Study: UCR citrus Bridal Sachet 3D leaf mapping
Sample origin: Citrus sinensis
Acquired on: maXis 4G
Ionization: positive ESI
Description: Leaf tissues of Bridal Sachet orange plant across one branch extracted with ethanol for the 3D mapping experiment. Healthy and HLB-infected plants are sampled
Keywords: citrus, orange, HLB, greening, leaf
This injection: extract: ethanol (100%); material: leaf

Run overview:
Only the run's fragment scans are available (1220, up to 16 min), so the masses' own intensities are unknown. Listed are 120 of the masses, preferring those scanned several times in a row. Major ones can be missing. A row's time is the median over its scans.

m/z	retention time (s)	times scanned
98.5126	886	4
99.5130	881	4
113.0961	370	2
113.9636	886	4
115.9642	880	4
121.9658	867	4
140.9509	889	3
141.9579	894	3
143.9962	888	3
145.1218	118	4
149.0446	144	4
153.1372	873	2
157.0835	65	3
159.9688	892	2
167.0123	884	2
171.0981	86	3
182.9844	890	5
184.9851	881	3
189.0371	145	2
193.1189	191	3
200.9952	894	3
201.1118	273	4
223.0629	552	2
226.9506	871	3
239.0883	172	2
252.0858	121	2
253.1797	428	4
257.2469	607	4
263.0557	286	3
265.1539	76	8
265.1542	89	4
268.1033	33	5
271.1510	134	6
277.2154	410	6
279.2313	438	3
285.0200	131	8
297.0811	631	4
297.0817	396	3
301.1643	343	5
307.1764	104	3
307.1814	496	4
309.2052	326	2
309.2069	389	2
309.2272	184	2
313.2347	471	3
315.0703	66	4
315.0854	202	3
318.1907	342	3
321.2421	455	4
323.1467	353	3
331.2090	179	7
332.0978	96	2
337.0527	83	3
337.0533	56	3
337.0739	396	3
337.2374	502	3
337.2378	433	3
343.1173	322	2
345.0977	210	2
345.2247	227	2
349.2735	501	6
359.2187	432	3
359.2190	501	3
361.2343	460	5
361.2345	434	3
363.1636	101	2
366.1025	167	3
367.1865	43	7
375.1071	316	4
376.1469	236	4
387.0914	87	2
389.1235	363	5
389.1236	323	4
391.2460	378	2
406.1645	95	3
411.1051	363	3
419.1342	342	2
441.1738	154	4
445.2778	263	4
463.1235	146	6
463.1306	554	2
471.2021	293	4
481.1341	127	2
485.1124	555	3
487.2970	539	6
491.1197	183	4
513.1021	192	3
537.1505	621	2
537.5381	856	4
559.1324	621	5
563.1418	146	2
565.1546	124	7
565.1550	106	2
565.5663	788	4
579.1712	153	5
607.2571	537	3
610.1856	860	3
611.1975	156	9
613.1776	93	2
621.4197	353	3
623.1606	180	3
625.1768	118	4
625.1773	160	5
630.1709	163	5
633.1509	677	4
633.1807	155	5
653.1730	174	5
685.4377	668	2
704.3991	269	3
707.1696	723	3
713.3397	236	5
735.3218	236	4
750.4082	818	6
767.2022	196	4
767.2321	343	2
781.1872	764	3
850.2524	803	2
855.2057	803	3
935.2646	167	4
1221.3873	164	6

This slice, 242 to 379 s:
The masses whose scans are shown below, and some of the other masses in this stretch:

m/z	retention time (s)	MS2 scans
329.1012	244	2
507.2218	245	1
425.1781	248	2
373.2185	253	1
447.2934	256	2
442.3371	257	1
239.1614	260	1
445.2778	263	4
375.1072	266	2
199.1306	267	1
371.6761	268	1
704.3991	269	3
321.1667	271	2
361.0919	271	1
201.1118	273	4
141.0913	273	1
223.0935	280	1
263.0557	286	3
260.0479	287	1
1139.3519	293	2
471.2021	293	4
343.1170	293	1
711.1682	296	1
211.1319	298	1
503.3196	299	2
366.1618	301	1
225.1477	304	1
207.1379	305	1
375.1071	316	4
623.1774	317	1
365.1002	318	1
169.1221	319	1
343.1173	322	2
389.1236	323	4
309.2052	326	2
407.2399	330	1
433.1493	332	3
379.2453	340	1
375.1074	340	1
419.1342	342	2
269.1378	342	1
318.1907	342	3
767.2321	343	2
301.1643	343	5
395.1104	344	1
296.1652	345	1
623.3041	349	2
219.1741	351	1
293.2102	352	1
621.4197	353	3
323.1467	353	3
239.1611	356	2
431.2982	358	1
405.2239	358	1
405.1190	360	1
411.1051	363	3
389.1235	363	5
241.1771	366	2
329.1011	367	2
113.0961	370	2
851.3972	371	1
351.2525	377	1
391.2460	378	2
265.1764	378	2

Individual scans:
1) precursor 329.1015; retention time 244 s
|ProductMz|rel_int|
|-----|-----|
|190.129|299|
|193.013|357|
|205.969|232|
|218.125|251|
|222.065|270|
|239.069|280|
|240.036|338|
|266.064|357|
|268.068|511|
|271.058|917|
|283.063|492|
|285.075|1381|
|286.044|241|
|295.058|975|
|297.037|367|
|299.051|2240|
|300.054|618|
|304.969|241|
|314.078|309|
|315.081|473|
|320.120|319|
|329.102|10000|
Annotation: Ion C18H17O6+, likely [M+H]+ of C18H16O6; structure open.

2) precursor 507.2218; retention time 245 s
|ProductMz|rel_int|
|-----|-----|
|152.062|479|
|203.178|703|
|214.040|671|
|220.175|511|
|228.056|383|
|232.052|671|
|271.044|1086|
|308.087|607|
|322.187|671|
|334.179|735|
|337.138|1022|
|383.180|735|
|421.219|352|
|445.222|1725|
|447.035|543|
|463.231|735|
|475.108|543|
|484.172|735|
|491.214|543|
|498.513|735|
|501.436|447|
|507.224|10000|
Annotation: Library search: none. Formula: undetermined. Losses from the precursor: CO2 to 463.231, C3H2O3 to 421.219.

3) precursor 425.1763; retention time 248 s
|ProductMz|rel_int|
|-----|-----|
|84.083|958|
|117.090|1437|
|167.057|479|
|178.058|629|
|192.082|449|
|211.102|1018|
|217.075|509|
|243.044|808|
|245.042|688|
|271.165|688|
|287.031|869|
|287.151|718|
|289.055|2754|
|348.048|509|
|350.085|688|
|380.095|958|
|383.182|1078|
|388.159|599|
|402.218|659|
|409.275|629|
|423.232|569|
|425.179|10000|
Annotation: The ion is C19H30NaO9+. A better scan would help confirm this.

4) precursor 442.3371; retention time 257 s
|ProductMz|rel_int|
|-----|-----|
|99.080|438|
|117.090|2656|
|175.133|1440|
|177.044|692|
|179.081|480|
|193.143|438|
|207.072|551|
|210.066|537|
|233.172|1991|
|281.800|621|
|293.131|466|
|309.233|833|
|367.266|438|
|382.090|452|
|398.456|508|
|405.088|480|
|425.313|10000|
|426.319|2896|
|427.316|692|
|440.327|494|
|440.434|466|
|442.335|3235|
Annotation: Tentative composition C21H48NO8+. Another ion of the same compound would help confirm this.
Peak assignments:
- 99.080 = C6H11O+
- 117.090 = C6H13O2+
- 175.133 = C9H19O3+
- 193.143 = C9H21O4+
- 233.172 = C12H25O4+
- 367.266 = C18H39O7+ (loss of C3H9NO)
- 425.313 = C21H45O8+ (loss of NH3)
- 442.335 = C21H48NO8+ precursor

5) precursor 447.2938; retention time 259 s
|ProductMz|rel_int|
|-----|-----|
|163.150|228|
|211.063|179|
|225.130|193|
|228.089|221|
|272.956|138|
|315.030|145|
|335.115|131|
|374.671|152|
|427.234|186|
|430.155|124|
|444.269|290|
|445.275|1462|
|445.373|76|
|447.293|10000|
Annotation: Tentative composition C21H44NaO8+. Another ion of the same compound would help confirm this.

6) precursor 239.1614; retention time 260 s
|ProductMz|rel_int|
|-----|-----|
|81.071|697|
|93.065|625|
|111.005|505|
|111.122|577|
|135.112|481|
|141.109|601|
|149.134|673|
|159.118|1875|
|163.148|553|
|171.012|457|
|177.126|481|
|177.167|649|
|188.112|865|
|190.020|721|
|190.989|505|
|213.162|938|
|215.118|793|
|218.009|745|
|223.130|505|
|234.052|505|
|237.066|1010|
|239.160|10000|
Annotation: The ion is C12H24NaO3+. Another ion of the same compound would help confirm this.

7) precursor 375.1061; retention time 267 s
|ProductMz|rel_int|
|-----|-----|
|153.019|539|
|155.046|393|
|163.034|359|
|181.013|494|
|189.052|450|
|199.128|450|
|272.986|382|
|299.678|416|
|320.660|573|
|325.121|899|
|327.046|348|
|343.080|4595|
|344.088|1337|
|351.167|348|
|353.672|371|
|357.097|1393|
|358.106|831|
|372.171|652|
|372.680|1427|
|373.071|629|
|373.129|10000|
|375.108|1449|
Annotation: The ion is C19H19O8+. A better scan would help confirm this. Some main peaks are unassigned, so the spectrum may be mixed.

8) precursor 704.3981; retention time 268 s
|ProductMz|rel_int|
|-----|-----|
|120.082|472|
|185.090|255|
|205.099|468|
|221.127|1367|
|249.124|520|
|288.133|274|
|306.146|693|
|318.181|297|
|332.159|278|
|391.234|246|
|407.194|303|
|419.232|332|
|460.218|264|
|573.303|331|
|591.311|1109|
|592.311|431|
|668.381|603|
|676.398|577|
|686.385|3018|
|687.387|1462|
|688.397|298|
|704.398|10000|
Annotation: Ion C34H54N7O9+, likely [M+H]+ of C34H53N7O9; structure open. Class: Carboxylic acids and derivatives.
Peak assignments:
- 120.082 = C8H10N+
- 205.099 = C16H13+
- 221.127 = C12H17N2O2+
- 249.124 = C13H17N2O3+
- 288.133 = C15H18N3O3+
- 318.181 = C17H24N3O3+
- 460.218 = C22H30N5O6+
- 676.398 = C33H54N7O8+ (loss of CO)
- 686.385 = C34H52N7O8+ (loss of H2O)
- 704.398 = C34H54N7O9+ precursor

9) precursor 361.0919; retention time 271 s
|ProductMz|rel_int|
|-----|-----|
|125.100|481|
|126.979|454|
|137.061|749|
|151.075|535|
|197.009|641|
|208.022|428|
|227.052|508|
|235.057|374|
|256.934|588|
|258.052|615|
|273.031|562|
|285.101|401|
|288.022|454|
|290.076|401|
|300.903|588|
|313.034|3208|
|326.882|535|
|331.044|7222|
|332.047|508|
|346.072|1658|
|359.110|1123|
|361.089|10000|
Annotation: Ion C18H17O8+, likely [M+H]+ of C18H16O8; structure open. Class: Flavonoids.
Possible structures for C18H16O8 [M+H]+ (probability):
- Sideritoflavone, COc1c(OC)c(O)c2c(=O)cc(-c3ccc(O)c(O)c3)oc2c1OC 0.09
- COc1c(O)c(OC)c2c(=O)cc(-c3ccc(O)c(O)c3)oc2c1OC 0.04
- 5,2',5'-Trihydroxy-6,7,8-trimethoxyflavone, COc1c(OC)c(O)c2c(=O)cc(-c3cc(O)ccc3O)oc2c1OC 0.03
- Tamadone, COc1c(OC)c(O)c2c(=O)cc(-c3ccc(O)cc3O)oc2c1OC 0.03
- none of these 0.81
Peak assignments:
- 151.075 = C9H11O2+
- 197.009 = C8H5O6+
- 235.057 = C12H11O5+
- 313.034 = C16H9O7+
- 331.044 = C16H11O8+ (loss of C2H6)
- 361.089 = C18H17O8+ precursor

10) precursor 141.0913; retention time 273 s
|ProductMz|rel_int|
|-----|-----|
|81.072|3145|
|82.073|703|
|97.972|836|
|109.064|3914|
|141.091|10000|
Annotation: Ion C8H13O2+, likely [M+H]+ of C8H12O2; structure open.

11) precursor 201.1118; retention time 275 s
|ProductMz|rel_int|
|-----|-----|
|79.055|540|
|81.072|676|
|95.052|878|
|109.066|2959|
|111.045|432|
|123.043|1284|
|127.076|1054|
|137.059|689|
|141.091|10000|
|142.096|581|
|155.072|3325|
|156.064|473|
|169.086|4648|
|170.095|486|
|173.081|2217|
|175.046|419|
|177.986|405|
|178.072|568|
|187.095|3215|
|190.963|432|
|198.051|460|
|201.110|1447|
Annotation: Ion C10H17O4+, likely [M+H]+ of C10H16O4; structure open.
Peak assignments:
- 79.055 = C6H7+
- 109.066 = C7H9O+ (loss of C3H8O3)
- 111.045 = C6H7O2+ (loss of C4H10O2)
- 123.043 = C7H7O2+
- 127.076 = C7H11O2+ (loss of C3H6O2)
- 137.059 = C8H9O2+
- 141.091 = C8H13O2+ (loss of C2H4O2)
- 169.086 = C9H13O3+ (loss of CH4O)
- 173.081 = C8H13O4+ (loss of C2H4)
- 187.095 = C9H15O4+ (loss of CH2)
- 201.110 = C10H17O4+ precursor

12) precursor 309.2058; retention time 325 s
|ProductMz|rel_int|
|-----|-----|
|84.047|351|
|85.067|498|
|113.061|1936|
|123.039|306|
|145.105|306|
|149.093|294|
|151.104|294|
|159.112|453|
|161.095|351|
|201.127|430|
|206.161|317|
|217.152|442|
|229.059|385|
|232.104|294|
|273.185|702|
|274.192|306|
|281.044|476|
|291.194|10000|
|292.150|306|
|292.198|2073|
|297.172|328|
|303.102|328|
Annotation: Ion C18H29O4+, likely [M+H]+ of C18H28O4; structure open.
Peak assignments:
- 113.061 = C6H9O2+
- 273.185 = C18H25O2+ (loss of 2 H2O)
- 291.194 = C18H27O3+ (loss of H2O)

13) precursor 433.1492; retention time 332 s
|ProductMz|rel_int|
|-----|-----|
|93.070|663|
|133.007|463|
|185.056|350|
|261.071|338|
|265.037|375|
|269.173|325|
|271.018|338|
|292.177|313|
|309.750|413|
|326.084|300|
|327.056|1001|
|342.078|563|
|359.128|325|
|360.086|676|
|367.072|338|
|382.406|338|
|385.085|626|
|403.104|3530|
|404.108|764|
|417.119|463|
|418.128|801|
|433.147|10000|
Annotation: Ion C22H25O9+, likely [M+H]+ of C22H24O9; structure open. Class: Flavonoids.
Possible structures for C22H24O9 [M+H]+ (probability):
- Agecorynin C, COc1cc(OC)c(-c2cc(=O)c3c(OC)c(OC)c(OC)c(OC)c3o2)cc1OC 0.07
- COc1cc(-c2oc3c(OC)c(OC)cc(OC)c3c(=O)c2OC)cc(OC)c1OC 0.06
- none of these 0.87
Peak assignments:
- 93.070 = C7H9+
- 403.104 = C20H19O9+ (loss of C2H6)
- 417.119 = C21H21O9+ (loss of CH4)
- 433.147 = C22H25O9+ precursor

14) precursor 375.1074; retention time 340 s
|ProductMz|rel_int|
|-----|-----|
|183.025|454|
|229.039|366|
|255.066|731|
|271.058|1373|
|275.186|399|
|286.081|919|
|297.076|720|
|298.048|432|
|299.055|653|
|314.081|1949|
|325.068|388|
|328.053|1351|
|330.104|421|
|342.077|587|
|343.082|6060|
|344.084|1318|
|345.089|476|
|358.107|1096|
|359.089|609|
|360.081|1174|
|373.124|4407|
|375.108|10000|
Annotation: Ion C19H19O8+, likely [M+H]+ of C19H18O8; structure open. A better scan would help confirm this.
Peak assignments:
- 255.066 = C15H11O4+
- 271.058 = C15H11O5+
- 297.076 = C17H13O5+ (loss of C2H6O3)
- 299.055 = C16H11O6+ (loss of C3H8O2)
- 325.068 = C18H13O6+
- 343.082 = C18H15O7+ (loss of CH4O)
- 375.108 = C19H19O8+ precursor

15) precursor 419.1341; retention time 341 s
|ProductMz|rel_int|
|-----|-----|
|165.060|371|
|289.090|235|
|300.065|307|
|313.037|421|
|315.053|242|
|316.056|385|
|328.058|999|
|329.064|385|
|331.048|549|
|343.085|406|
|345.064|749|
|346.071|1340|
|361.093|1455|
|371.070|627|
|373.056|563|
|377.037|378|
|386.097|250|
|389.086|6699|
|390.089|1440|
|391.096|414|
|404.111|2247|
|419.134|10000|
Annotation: [M+H]+ of C21H22O9; a weak lead is 7-Hydroxy-3,3',4',5,6,8-hexamethoxyflavone, COc1ccc(-c2oc3c(OC)c(O)c(OC)c(OC)c3c(=O)c2OC)cc1OC or something close to it. Class: Flavonoids.
Peak assignments:
- 329.064 = C17H13O7+ (loss of C4H10O2)
- 361.093 = C18H17O8+ (loss of C3H6O)
- 389.086 = C19H17O9+ (loss of C2H6)
- 419.134 = C21H23O9+ precursor

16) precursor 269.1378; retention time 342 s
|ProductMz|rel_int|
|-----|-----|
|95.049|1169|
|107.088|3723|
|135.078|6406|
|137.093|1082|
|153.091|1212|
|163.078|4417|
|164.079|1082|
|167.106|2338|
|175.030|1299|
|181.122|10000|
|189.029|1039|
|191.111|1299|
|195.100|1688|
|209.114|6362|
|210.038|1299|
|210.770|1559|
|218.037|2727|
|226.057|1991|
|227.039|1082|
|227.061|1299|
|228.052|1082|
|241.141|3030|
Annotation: The ion is C14H21O5+. A better scan would help confirm this. Some main peaks are unassigned, so the spectrum may be mixed.

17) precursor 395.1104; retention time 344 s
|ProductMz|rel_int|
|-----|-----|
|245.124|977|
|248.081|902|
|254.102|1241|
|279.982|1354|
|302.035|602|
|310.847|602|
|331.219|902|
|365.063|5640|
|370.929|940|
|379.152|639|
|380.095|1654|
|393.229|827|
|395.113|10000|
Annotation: The ion is C20H20NaO7+. A better scan would help confirm this.

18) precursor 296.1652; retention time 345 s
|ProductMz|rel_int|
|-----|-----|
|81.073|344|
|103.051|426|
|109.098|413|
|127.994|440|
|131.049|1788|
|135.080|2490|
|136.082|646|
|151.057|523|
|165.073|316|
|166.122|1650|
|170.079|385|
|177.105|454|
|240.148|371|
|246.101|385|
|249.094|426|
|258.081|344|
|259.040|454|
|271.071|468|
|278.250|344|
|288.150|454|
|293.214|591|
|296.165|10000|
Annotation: Ion C19H22NO2+, likely [M+H]+ of C19H21NO2; structure open.

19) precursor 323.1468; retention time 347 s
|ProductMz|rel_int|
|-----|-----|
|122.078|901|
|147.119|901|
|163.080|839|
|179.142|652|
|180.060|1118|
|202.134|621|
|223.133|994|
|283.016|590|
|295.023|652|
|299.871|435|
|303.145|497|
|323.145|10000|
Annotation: The ion is C15H24NaO6+. Another ion of the same compound would help confirm this.

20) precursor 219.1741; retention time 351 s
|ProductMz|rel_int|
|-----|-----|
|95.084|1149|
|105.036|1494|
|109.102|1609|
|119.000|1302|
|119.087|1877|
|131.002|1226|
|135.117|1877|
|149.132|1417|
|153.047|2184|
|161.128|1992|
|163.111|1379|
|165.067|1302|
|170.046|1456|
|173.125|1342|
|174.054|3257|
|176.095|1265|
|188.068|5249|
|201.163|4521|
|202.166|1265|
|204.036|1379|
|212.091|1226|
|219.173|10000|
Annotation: Tentative composition C15H23O+. Some main peaks are unassigned, so the spectrum may be mixed.

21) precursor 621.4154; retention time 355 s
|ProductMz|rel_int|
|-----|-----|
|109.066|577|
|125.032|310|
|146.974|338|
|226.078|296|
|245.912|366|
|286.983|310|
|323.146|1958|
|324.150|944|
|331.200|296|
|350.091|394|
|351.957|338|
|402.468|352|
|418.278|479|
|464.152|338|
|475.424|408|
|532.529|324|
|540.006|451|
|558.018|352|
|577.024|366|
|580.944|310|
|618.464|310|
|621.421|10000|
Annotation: Tentative composition C30H62NaO11+. Another ion of the same compound would help confirm this.

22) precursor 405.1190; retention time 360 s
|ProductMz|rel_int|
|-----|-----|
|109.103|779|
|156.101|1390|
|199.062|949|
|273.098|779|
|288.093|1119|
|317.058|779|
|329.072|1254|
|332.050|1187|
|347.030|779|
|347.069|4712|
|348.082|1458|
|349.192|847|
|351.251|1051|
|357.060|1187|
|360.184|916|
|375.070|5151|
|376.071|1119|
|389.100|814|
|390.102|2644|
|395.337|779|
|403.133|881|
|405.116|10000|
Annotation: Ion C20H21O9+, likely [M+H]+ of C20H20O9; structure open.

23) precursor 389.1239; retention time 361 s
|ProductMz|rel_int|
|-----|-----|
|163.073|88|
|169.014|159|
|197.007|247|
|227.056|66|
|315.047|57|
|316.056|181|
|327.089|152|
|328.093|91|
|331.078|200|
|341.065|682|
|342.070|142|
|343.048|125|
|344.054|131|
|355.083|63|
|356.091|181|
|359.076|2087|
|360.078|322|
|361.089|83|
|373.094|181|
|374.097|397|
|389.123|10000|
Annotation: [M+H]+ of 5-Demethylnobiletin (C20H20O8); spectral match. COc1ccc(-c2cc(=O)c3c(O)c(OC)c(OC)c(OC)c3o2)cc1OC. (Flavonoids).
Peak assignments:
- 163.073 = C10H11O2+
- 169.014 = C7H5O5+
- 197.007 = C8H5O6+
- 227.056 = C10H11O6+
- 331.078 = C17H15O7+ (loss of C3H6O)
- 341.065 = C18H13O7+
- 359.076 = C18H15O8+ (loss of C2H6)
- 373.094 = C19H17O8+ (loss of CH4)
- 389.123 = C20H21O8+ precursor

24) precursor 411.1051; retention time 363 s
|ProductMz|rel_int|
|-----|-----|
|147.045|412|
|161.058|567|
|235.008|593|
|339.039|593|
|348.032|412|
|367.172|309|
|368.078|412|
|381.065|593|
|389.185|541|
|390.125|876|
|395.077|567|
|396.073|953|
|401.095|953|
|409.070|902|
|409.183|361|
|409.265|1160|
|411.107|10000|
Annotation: Comes out with scan 23, and together they fit one molecule, C20H20O8, as [M+H]+ there and [M+Na]+ here. That would make the ion C20H20NaO8+.

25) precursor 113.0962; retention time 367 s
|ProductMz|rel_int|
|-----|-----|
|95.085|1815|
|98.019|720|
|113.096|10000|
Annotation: Ion C7H13O+, likely [M+H]+ of C7H12O; structure open. Class: Organooxygen compounds. A better scan would help confirm this.
Peak assignments:
- 95.085 = C7H11+ (loss of H2O)
- 113.096 = C7H13O+ precursor

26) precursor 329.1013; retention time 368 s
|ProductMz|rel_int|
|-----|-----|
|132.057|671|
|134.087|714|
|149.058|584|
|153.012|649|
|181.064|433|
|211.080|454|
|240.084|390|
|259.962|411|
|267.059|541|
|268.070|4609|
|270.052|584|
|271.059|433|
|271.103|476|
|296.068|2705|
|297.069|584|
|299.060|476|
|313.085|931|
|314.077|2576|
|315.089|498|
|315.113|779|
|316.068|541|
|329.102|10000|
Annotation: Ion C18H17O6+, likely [M+H]+ of C18H16O6; structure open.
Possible structures for C18H16O6 [M+H]+ (probability):
- 5-Hydroxy-6,7,4'-trimethoxyisoflavone, COc1ccc(-c2coc3cc(OC)c(OC)c(O)c3c2=O)cc1 0.10
- COc1ccc(C=C2Oc3cc(O)ccc3C2=O)c(OC)c1OC 0.06
- 4-(4-hydroxyphenyl)-5,6,7-trimethoxychromen-2-one, COc1cc2oc(=O)cc(-c3ccc(O)cc3)c2c(OC)c1OC 0.05
- COc1cc(-c2cc(=O)oc3cc(O)ccc23)cc(OC)c1OC 0.05
- Exostemin, COc1ccc(-c2cc(=O)oc3c(O)c(OC)cc(OC)c23)cc1 0.05
- none of these 0.69
Peak assignments:
- 149.058 = C9H9O2+
- 181.064 = C13H9O+
- 271.059 = C15H11O5+ (loss of C3H6O)
- 329.102 = C18H17O6+ precursor

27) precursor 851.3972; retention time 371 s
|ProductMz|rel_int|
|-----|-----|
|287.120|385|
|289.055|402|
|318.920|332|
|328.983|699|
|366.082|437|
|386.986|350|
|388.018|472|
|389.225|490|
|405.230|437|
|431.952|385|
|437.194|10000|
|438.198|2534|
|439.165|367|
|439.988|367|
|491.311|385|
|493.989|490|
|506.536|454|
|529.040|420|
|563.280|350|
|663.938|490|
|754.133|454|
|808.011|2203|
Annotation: Tentative composition C48H60NaO12+. A better scan would help confirm this.
Peak assignments:
- 529.040 = C25H14NaO12+

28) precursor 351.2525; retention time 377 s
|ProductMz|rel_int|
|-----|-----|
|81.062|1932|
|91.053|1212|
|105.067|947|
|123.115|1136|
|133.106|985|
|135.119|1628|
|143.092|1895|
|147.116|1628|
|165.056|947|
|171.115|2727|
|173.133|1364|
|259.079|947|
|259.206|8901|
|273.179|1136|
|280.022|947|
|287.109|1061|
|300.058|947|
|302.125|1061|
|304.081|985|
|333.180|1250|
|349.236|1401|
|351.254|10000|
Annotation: Tentative composition C21H35O4+.

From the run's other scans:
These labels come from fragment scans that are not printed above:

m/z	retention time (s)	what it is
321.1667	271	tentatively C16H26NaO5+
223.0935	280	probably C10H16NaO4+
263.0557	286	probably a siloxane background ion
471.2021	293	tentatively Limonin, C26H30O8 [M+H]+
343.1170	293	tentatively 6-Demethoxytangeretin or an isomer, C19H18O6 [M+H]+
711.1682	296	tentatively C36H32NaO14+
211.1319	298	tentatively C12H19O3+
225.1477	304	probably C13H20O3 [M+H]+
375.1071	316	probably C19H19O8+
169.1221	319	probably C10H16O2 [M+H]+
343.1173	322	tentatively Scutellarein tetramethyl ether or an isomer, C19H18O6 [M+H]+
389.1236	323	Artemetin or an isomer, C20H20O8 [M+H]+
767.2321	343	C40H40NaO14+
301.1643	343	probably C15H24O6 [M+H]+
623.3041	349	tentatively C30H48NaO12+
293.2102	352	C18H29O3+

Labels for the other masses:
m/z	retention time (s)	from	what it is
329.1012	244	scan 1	probably C18H16O6 [M+H]+
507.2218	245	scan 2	unknown
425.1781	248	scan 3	probably C19H30NaO9+
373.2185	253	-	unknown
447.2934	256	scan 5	tentatively C21H44NaO8+
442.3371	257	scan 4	tentatively C21H48NO8+
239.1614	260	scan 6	probably C12H24NaO3+
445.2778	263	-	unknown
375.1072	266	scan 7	probably C19H19O8+ (the spectrum may be mixed)
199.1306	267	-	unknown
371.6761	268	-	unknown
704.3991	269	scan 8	probably C34H53N7O9 [M+H]+
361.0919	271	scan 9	probably C18H16O8 [M+H]+
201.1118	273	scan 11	probably C10H16O4 [M+H]+
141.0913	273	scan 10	probably C8H12O2 [M+H]+
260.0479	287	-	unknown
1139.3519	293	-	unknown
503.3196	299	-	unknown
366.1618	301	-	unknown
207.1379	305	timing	probably [M+H-H2O]+ of the molecule that gives 225.1477 (C13H20O3)
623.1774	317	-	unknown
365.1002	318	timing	probably [M+Na]+ of the molecule that gives 343.1173 (tentatively Scutellarein tetramethyl ether or an isomer)
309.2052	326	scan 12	probably C18H28O4 [M+H]+
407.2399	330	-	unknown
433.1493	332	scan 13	probably C22H24O9 [M+H]+
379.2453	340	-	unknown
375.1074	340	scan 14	probably C19H18O8 [M+H]+
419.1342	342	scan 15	tentatively 7-Hydroxy-3,3',4',5,6,8-hexamethoxyflavone or an isomer, C21H22O9 [M+H]+
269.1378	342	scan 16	probably C14H21O5+ (the spectrum may be mixed)
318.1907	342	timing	probably [M+NH4]+ of the molecule that gives 301.1643 (C15H24O6)
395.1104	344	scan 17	probably C20H20NaO7+
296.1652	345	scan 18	probably C19H21NO2 [M+H]+
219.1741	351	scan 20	tentatively C15H23O+ (the spectrum may be mixed)
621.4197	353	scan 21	tentatively C30H62NaO11+
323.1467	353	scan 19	probably C15H24NaO6+
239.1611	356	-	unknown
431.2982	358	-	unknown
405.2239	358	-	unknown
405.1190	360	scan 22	probably C20H20O9 [M+H]+
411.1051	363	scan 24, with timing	probably [M+Na]+ of the molecule that gives 389.1235 (putatively 5-Demethylnobiletin)
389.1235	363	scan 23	putatively 5-Demethylnobiletin, C20H20O8 [M+H]+
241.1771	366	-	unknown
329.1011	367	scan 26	probably C18H16O6 [M+H]+
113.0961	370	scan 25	probably C7H12O [M+H]+
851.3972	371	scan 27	tentatively C48H60NaO12+
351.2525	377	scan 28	tentatively C21H35O4+
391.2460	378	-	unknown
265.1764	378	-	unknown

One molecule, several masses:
- At 304 s, 2 masses probably come from one molecule, C13H20O3: 225.1477 [M+H]+ and 207.1379 [M+H-H2O]+.
- At 322 s, 2 masses probably come from one molecule, tentatively Scutellarein tetramethyl ether or an isomer (C19H18O6): 343.1173 [M+H]+ and 365.1002 [M+Na]+.
- At 343 s, 2 masses probably come from one molecule, C15H24O6: 301.1643 [M+H]+ and 318.1907 [M+NH4]+.
- At 363 s, 2 masses probably come from one molecule, putatively 5-Demethylnobiletin (C20H20O8): 389.1235 [M+H]+ and 411.1051 [M+Na]+.